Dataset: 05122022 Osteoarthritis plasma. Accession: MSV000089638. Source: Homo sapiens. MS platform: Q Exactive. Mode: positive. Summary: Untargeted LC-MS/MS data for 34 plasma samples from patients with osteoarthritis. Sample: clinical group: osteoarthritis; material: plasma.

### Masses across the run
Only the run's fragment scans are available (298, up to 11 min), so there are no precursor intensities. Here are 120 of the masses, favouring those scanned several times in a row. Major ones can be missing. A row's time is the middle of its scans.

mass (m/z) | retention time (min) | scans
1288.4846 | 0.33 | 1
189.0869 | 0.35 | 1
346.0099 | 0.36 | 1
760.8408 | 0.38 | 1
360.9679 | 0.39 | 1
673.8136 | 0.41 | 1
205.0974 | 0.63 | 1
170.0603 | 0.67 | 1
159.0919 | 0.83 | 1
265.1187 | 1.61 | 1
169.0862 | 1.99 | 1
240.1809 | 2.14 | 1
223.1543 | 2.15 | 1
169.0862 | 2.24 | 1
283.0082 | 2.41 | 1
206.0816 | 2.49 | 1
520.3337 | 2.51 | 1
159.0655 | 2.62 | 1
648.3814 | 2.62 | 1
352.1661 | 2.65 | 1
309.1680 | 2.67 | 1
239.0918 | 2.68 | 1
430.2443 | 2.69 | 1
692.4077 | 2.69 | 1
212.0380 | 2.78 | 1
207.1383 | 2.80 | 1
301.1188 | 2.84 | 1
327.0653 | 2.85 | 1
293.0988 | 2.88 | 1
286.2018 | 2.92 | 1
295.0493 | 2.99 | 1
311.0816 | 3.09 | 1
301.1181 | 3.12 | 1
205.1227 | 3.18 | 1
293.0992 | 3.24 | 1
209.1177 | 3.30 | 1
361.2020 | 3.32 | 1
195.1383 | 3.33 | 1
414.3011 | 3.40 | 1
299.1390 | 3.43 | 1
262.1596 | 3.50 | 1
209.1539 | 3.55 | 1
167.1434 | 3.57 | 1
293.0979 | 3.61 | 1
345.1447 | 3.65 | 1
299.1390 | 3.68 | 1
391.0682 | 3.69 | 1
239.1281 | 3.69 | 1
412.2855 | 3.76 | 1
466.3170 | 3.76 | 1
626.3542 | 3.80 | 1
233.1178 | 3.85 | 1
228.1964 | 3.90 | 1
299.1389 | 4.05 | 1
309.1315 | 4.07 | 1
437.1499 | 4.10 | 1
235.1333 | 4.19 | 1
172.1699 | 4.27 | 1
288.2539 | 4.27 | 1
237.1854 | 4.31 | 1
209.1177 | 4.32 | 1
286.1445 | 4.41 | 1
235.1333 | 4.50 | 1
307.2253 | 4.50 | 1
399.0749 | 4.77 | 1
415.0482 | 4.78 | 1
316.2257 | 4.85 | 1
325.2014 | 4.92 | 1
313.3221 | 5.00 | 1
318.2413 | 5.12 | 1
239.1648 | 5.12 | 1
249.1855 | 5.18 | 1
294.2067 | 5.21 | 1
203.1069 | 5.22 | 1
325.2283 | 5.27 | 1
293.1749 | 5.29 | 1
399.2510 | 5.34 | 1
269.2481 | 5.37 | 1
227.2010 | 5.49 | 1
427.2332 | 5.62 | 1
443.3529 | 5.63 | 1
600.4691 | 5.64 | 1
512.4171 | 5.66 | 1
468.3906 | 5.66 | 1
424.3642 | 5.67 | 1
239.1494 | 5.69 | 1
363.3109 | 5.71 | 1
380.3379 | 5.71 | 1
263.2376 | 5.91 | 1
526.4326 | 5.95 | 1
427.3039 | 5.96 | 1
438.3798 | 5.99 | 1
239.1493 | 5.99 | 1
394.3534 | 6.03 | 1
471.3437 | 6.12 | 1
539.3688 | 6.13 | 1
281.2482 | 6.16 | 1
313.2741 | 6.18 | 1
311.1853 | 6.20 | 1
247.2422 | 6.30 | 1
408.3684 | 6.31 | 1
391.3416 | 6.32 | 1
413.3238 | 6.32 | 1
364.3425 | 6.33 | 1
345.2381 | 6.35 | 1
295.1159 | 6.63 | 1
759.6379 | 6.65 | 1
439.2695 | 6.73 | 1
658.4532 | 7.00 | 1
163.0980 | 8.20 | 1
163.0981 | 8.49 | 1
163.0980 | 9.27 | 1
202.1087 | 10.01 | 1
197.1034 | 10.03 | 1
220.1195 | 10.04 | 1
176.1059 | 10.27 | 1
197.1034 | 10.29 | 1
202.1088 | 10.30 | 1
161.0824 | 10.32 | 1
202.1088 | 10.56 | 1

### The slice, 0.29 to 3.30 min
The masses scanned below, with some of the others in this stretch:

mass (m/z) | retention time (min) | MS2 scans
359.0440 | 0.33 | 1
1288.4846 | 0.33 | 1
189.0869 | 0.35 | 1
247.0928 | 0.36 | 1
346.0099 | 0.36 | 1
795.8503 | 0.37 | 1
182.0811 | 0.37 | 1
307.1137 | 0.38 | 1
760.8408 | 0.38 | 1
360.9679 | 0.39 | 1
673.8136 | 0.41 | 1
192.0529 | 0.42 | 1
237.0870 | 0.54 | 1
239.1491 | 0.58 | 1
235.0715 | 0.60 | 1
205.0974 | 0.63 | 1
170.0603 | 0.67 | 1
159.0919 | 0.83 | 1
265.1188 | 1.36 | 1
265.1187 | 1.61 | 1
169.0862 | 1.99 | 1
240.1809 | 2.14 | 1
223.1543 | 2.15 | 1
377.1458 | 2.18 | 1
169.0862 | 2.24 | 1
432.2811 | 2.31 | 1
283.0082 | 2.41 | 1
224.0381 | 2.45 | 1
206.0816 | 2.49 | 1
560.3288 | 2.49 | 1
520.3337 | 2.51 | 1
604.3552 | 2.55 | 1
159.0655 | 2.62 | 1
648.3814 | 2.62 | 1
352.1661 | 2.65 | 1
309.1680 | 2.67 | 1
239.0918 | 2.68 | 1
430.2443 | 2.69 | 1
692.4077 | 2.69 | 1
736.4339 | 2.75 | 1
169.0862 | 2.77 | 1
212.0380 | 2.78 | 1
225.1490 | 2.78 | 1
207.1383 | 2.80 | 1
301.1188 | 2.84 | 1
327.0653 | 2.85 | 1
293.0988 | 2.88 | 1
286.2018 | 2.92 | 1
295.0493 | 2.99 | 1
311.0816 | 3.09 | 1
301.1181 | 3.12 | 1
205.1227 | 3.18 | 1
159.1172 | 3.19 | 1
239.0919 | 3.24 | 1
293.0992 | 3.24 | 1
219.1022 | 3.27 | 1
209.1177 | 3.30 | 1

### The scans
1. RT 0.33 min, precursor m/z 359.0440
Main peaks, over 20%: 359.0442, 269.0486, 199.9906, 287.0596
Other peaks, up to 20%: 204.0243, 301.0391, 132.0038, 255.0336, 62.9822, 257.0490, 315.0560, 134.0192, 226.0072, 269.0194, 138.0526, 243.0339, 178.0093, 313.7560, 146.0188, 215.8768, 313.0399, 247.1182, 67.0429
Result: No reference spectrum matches. Ranked ion formulas (unconfirmed): C9H12N4NaO10+ 0.11.

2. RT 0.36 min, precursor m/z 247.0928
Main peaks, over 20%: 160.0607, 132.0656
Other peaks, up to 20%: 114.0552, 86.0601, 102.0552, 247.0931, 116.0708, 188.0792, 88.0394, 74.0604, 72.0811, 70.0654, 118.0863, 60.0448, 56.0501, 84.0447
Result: Ion formula C9H15N2O6+; adduct and structure open.
Fragment ions: 247.0931 C9H15N2O6+ precursor; 160.0607 C6H10NO4+ (C3H5NO2 lost); 132.0656 C5H10NO3+ (C4H5NO3 lost); 116.0708 C5H10NO2+ (C4H5NO4 lost); 114.0552 C5H8NO2+ (C4H7NO4 lost); 102.0552 C4H8NO2+ (C5H7NO4 lost); 88.0394 C3H6NO2+ (C6H9NO4 lost); 86.0601 C4H8NO+ (C5H7NO5 lost); 74.0604 C3H8NO+ (C6H7NO5 lost); 72.0811 C4H10N+ (C5H5NO6 lost)
Structure candidates, most likely first: O=C(O)CN(CO)CCN(CC(=O)O)CC(=O)O as [M+H-H2O]+ (0.17); C=[N+](CCN(CC(=O)O)CC(=O)O)CC(=O)O as [M]+ (0.06); other (0.77)

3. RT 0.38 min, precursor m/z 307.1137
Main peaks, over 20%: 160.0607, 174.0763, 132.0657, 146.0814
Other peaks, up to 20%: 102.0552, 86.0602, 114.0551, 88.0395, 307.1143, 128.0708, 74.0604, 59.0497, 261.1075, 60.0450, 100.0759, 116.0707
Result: C11H19N2O8+; most likely C11H18N2O8 as [M+H]+. No structure assigned.
Fragment ions: 307.1143 C11H19N2O8+ precursor; 174.0763 C7H12NO4+ (C4H7NO4 lost); 160.0607 C6H10NO4+ (C5H9NO4 lost); 146.0814 C6H12NO3+ (C5H7NO5 lost); 132.0657 C5H10NO3+ (C6H9NO5 lost); 128.0708 C6H10NO2+ (C5H9NO6 lost); 114.0551 C5H8NO2+ (C6H11NO6 lost); 102.0552 C4H8NO2+; 88.0395 C3H6NO2+; 86.0602 C4H8NO+; 74.0604 C3H8NO+; 59.0497 C3H7O+
Structure candidates for C11H18N2O8 [M+H]+, most likely first: CC(C(=O)O)N(CCN(CC(=O)O)CC(=O)O)CC(=O)O (0.14); COC(=O)CN(CCN(CC(=O)O)CC(=O)O)CC(=O)O (in silico) (0.04); CC(CN(CC(=O)O)CC(=O)O)N(CC(=O)O)CC(=O)O (0.03); other (0.79)

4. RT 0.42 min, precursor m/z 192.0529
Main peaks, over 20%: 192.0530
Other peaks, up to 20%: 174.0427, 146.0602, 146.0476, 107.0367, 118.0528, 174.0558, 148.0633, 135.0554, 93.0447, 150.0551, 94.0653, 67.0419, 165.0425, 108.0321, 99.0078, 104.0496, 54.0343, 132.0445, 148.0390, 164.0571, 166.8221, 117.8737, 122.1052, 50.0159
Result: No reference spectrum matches. No confident formula. Losses from the precursor: H2O to 174.0427, CO2 to 148.0633, CH2O2 to 146.0476, C2H2O3 to 118.0528. By mass alone: 93.0447 C5H5N2+, 54.0343 C3H4N+.

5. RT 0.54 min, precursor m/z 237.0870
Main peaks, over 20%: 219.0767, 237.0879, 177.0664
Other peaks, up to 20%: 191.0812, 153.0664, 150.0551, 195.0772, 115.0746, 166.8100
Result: C11H13N2O4+; most likely C11H12N2O4 as [M+H]+. No structure assigned.
Fragment ions: 237.0879 C11H13N2O4+ precursor; 219.0767 C11H11N2O3+ (H2O lost); 195.0772 C9H11N2O3+ (C2H2O lost); 191.0812 C10H11N2O2+ (CH2O2 lost); 177.0664 C9H9N2O2+ (C2H4O2 lost); 153.0664 C7H9N2O2+ (C4H4O2 lost); 150.0551 C8H8NO2+ (C3H5NO2 lost)
Structure candidates for C11H12N2O4 [M+H]+, most likely first: 3,5-Diacetamidobenzoic acid, CC(=O)Nc1cc(NC(C)=O)cc(C(=O)O)c1 (0.34); other (0.66)

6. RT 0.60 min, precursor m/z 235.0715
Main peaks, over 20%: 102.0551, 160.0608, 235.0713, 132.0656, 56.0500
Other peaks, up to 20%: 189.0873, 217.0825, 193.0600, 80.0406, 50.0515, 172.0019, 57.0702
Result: Formula C11H10N2O4 ([M+H]+), rings plus double bonds: 8. No structure assigned.
Fragment ions: 235.0713 C11H11N2O4+ precursor; 56.0500 C3H6N+ (C8H5NO4 lost)

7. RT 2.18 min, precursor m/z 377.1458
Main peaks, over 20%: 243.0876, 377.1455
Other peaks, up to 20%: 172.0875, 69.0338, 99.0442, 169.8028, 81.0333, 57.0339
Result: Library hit: Riboflavin; C17H20N4O6; [M+H]+; C(C(O)C(O)C(O)CO)n1c2nc(=O)[nH]c(=O)c-2nc2cc(C)c(C)cc21. Isomers are not excluded. Class: Pteridines and derivatives.
Fragment ions: 377.1455 C17H21N4O6+ precursor; 172.0875 C10H10N3+; 99.0442 C5H7O2+; 81.0333 C5H5O+; 69.0338 C4H5O+; 57.0339 C3H5O+

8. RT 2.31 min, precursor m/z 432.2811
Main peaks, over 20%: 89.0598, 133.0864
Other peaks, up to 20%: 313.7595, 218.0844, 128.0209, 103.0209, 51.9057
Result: Ion formula C18H42NO10+; adduct and structure open.
Fragment ions: 133.0864 C6H13O3+; 89.0598 C4H9O2+

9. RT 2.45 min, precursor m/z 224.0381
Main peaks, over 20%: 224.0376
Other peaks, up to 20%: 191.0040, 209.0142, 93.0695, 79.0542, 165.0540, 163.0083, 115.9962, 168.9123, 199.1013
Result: C10H10NO3S+; most likely C10H9NO3S as [M+H]+. No structure assigned.
Fragment ions: 224.0376 C10H10NO3S+ precursor; 209.0142 C9H7NO3S+•; 191.0040 C9H5NO2S+•; 165.0540 C9H9O3+ (CHNS lost); 163.0083 C8H5NOS+•; 93.0695 C7H9+ (C3HNO3S lost); 79.0542 C6H7+ (C4H3NO3S lost)
Structure candidates for C10H9NO3S [M+H]+, most likely first: COc1ccc2c(c1OC)C(=O)NC2=S (in silico) (0.15); other (0.85)

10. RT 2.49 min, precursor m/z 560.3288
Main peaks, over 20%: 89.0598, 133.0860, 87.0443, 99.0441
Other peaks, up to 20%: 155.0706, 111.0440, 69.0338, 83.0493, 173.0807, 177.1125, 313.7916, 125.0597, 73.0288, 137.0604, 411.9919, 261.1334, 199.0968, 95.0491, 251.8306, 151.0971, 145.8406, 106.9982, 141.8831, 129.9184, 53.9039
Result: C24H50NO13+; most likely C24H46O13 as [M+NH4]+. No structure assigned.
Fragment ions: 177.1125 C8H17O4+; 173.0807 C8H13O4+; 155.0706 C8H11O3+; 137.0604 C8H9O2+; 133.0860 C6H13O3+; 125.0597 C7H9O2+; 111.0440 C6H7O2+; 99.0441 C5H7O2+; 89.0598 C4H9O2+; 87.0443 C4H7O2+; 83.0493 C5H7O+; 73.0288 C3H5O2+; 69.0338 C4H5O+

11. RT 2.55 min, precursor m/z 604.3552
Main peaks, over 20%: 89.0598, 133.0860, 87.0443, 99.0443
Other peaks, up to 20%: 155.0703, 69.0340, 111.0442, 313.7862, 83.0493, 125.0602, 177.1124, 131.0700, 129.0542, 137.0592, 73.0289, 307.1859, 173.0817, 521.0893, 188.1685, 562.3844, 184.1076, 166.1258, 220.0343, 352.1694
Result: C26H54NO14+; most likely C26H50O14 as [M+NH4]+. No structure assigned.
Fragment ions: 177.1124 C8H17O4+; 155.0703 C8H11O3+; 137.0592 C8H9O2+; 133.0860 C6H13O3+; 131.0700 C6H11O3+; 129.0542 C6H9O3+; 125.0602 C7H9O2+; 111.0442 C6H7O2+; 99.0443 C5H7O2+; 89.0598 C4H9O2+; 87.0443 C4H7O2+; 83.0493 C5H7O+; 73.0289 C3H5O2+; 69.0340 C4H5O+

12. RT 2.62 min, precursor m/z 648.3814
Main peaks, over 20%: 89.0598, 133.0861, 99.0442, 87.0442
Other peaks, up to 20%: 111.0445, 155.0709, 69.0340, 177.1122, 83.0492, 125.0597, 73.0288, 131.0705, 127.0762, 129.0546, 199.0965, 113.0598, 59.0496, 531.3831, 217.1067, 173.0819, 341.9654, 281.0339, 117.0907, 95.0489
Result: C28H58NO15+; most likely C28H54O15 as [M+NH4]+. No structure assigned.
Fragment ions: 177.1122 C8H17O4+; 155.0709 C8H11O3+; 133.0861 C6H13O3+; 131.0705 C6H11O3+; 125.0597 C7H9O2+; 111.0445 C6H7O2+; 99.0442 C5H7O2+; 89.0598 C4H9O2+; 87.0442 C4H7O2+; 83.0492 C5H7O+; 73.0288 C3H5O2+; 69.0340 C4H5O+
Structure candidates for C28H54O15 [M+NH4]+, most likely first: OCCOCCOCCOCCOCCOCCOC1COC2C(OCCOCCOCCOCCOCCO)COC12 (in silico) (0.14); other (0.86)

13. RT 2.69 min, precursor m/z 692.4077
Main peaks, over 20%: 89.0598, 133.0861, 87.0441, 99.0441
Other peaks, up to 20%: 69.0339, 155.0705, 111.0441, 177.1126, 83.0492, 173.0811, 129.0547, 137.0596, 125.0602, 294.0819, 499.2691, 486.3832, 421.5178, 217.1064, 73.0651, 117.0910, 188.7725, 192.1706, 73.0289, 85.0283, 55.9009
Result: C30H62NO16+; most likely C30H58O16 as [M+NH4]+. No structure assigned.
Fragment ions: 294.0819 C10H16NO9+; 217.1064 C10H17O5+; 177.1126 C8H17O4+; 173.0811 C8H13O4+; 155.0705 C8H11O3+; 137.0596 C8H9O2+; 133.0861 C6H13O3+; 129.0547 C6H9O3+; 125.0602 C7H9O2+; 111.0441 C6H7O2+; 99.0441 C5H7O2+; 89.0598 C4H9O2+; 87.0441 C4H7O2+; 83.0492 C5H7O+; 73.0651 C4H9O+; 69.0339 C4H5O+

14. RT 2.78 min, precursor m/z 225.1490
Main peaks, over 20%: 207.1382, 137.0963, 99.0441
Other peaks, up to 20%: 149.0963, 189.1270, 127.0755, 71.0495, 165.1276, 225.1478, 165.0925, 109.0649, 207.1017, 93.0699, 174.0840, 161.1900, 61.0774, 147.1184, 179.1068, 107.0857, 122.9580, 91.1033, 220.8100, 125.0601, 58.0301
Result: C13H21O3+; most likely C13H20O3 as [M+H]+. No structure assigned.
Fragment ions: 225.1478 C13H21O3+ precursor; 207.1382 C13H19O2+ (H2O lost); 189.1270 C13H17O+ (2 H2O lost); 179.1068 C11H15O2+ (C2H6O lost); 165.1276 C11H17O+ (C2H4O2 lost); 149.0963 C10H13O+ (C3H8O2 lost); 137.0963 C9H13O+ (C4H8O2 lost); 127.0755 C7H11O2+ (C6H10O lost); 125.0601 C7H9O2+ (C6H12O lost); 109.0649 C7H9O+ (C6H12O2 lost); 107.0857 C8H11+ (C5H10O3 lost); 99.0441 C5H7O2+ (C8H14O lost); 93.0699 C7H9+ (C6H12O3 lost); 71.0495 C4H7O+ (C9H14O2 lost)

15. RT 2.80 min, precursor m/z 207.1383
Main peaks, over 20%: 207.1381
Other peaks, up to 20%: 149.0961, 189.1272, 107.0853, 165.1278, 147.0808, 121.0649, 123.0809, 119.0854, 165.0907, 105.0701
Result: Comes out with scan 14, and together they fit one molecule, C13H20O3, as [M+H]+ there and [M+H-H2O]+ here. The ion is then C13H19O2+.
Fragment ions: 207.1381 C13H19O2+ precursor; 189.1272 C13H17O+ (H2O lost); 165.1278 C11H17O+ (C2H2O lost); 165.0907 C10H13O2+ (C3H6 lost); 149.0961 C10H13O+ (C3H6O lost); 147.0808 C10H11O+ (C3H8O lost); 123.0809 C8H11O+ (C5H8O lost); 121.0649 C8H9O+ (C5H10O lost); 119.0854 C9H11+ (C4H8O2 lost); 107.0853 C8H11+ (C5H8O2 lost); 105.0701 C8H9+ (C5H10O2 lost)

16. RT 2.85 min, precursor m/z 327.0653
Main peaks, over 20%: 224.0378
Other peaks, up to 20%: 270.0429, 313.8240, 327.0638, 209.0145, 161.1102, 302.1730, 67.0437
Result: C13H15N2O6S+; most likely C13H14N2O6S as [M+H]+. No structure assigned.
Fragment ions: 327.0638 C13H15N2O6S+ precursor; 270.0429 C11H12NO5S+ (C2H3NO lost); 224.0378 C10H10NO3S+ (C3H5NO3 lost)

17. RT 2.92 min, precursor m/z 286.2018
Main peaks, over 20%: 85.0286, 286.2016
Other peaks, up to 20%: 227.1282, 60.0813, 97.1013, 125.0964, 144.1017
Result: Ion formula C15H28NO4+; adduct and structure open. Likely class: Fatty Acyls.
Fragment ions: 286.2016 C15H28NO4+ precursor; 227.1282 C12H19O4+ (C3H9N lost); 97.1013 C7H13+ (C8H15NO4 lost); 85.0286 C4H5O2+; 60.0813 C3H10N+

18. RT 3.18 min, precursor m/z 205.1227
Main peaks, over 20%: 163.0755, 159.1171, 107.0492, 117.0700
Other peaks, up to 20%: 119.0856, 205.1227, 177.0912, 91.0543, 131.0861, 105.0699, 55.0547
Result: Ion formula C13H17O2+; adduct and structure open. Likely class: Phenylpropanoic acids.
Fragment ions: 205.1227 C13H17O2+ precursor; 177.0912 C11H13O2+ (C2H4 lost); 163.0755 C10H11O2+ (C3H6 lost); 159.1171 C12H15+ (CH2O2 lost); 131.0861 C10H11+ (C3H6O2 lost); 119.0856 C9H11+ (C4H6O2 lost); 117.0700 C9H9+ (C4H8O2 lost); 107.0492 C7H7O+ (C6H10O lost); 91.0543 C7H7+ (C6H10O2 lost)

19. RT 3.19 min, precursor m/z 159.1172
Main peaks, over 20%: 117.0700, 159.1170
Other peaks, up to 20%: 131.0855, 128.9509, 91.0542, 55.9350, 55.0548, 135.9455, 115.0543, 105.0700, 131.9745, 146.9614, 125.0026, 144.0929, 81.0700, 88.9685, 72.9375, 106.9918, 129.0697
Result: Ion formula C12H15+; adduct and structure open. Possibly formed in the source.
Fragment ions: 159.1170 C12H15+ precursor; 131.0855 C10H11+ (C2H4 lost); 117.0700 C9H9+ (C3H6 lost); 115.0543 C9H7+ (C3H8 lost); 91.0542 C7H7+ (C5H8 lost); 55.0548 C4H7+ (C8H8 lost)

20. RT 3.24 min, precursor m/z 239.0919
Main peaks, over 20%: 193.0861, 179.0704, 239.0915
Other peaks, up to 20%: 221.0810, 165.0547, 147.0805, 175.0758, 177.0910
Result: Level 3: related to the [M+H-H2O]+ ion of 3-hydroxy-4,6-nonadienoic acid, CCC=CC=CC(O)CC(=O)O, with +C3H2O3 (+86.0004 Da). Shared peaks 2, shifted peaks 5. Ion formula C12H15O5+. The scaffold is a hypothesis.
Fragment ions: 239.0915 C12H15O5+ precursor; 221.0810 C12H13O4+ (H2O lost); 193.0861 C11H13O3+ (CH2O2 lost); 179.0704 C10H11O3+ (C2H4O2 lost); 165.0547 C9H9O3+ (C3H6O2 lost)

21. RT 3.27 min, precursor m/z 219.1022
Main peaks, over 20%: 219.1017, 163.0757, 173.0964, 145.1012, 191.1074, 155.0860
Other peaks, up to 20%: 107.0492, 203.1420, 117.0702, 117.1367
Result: Ion formula C13H15O3+; adduct and structure open.
Fragment ions: 219.1017 C13H15O3+ precursor; 191.1074 C12H15O2+ (CO lost); 173.0964 C12H13O+ (CH2O2 lost); 163.0757 C10H11O2+ (C3H4O lost); 155.0860 C12H11+ (CH2O2 + H2O lost); 145.1012 C11H13+ (C2H2O3 lost); 117.0702 C9H9+ (C4H6O3 lost); 107.0492 C7H7O+ (C6H8O2 lost)

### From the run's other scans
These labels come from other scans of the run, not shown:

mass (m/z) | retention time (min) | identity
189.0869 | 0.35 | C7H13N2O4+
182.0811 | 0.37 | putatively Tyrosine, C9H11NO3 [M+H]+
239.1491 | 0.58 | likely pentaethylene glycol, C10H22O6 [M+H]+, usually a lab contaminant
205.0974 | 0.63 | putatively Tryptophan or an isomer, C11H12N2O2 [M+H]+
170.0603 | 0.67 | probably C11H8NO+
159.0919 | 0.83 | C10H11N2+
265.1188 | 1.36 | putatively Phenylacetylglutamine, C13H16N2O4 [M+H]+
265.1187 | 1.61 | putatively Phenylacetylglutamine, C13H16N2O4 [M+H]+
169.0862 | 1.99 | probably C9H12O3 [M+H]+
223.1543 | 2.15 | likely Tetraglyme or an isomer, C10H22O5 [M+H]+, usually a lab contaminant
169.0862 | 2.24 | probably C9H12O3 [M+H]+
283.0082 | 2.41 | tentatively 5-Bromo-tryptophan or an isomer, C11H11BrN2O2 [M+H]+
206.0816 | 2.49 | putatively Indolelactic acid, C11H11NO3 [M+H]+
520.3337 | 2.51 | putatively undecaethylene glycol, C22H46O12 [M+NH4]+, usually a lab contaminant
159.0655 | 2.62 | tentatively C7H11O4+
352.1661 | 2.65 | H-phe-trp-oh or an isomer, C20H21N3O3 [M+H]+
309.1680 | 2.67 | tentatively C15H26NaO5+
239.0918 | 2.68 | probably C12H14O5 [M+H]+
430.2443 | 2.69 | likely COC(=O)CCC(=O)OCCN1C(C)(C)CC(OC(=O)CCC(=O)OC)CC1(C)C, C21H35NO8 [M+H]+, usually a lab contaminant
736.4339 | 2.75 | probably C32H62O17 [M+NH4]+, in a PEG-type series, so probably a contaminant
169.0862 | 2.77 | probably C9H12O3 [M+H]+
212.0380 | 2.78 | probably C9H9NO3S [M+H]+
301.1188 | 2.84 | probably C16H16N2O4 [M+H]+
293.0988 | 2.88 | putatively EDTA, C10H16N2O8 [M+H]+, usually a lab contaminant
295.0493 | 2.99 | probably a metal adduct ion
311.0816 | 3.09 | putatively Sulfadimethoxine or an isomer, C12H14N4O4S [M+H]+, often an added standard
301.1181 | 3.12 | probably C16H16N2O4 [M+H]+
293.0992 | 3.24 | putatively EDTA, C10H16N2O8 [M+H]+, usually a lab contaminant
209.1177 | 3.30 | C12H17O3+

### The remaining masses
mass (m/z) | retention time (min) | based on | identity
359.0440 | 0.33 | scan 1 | unknown
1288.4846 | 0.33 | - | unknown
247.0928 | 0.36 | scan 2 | C9H15N2O6+
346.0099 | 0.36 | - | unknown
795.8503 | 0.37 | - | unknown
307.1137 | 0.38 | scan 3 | probably C11H18N2O8 [M+H]+
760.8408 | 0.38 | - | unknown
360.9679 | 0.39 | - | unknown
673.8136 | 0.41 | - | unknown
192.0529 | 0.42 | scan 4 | unknown
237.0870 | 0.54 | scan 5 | probably C11H12N2O4 [M+H]+
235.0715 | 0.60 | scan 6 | probably C11H10N2O4 [M+H]+
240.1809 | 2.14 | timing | probably [M+NH4]+ of the molecule that gives 223.1543 (likely Tetraglyme or an isomer), usually a lab contaminant
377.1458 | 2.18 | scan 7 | putatively Riboflavin, C17H20N4O6 [M+H]+
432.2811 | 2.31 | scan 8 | C18H42NO10+
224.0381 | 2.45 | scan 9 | probably C10H9NO3S [M+H]+
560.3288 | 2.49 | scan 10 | probably C24H46O13 [M+NH4]+, in a PEG-type series, so probably a contaminant
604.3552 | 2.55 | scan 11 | probably C26H50O14 [M+NH4]+, in a PEG-type series, so probably a contaminant
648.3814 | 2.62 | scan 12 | probably C28H54O15 [M+NH4]+, in a PEG-type series, so probably a contaminant
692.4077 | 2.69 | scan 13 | probably C30H58O16 [M+NH4]+, in a PEG-type series, so probably a contaminant
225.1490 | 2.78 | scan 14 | probably C13H20O3 [M+H]+
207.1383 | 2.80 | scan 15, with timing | probably [M+H-H2O]+ of the molecule that gives 225.1490 (C13H20O3)
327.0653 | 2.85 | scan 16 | probably C13H14N2O6S [M+H]+
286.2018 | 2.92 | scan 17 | C15H28NO4+
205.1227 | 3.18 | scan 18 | C13H17O2+
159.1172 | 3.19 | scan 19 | C12H15+
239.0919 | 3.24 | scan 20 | C12H15O5+
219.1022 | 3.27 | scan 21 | C13H15O3+

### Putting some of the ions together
- At 2.15 min, 2 masses probably come from one molecule, likely Tetraglyme or an isomer (C10H22O5), usually a lab contaminant: 223.1543 [M+H]+ and 240.1809 [M+NH4]+.
- At 2.78 min, 2 masses probably come from one molecule, C13H20O3: 225.1490 [M+H]+ and 207.1383 [M+H-H2O]+.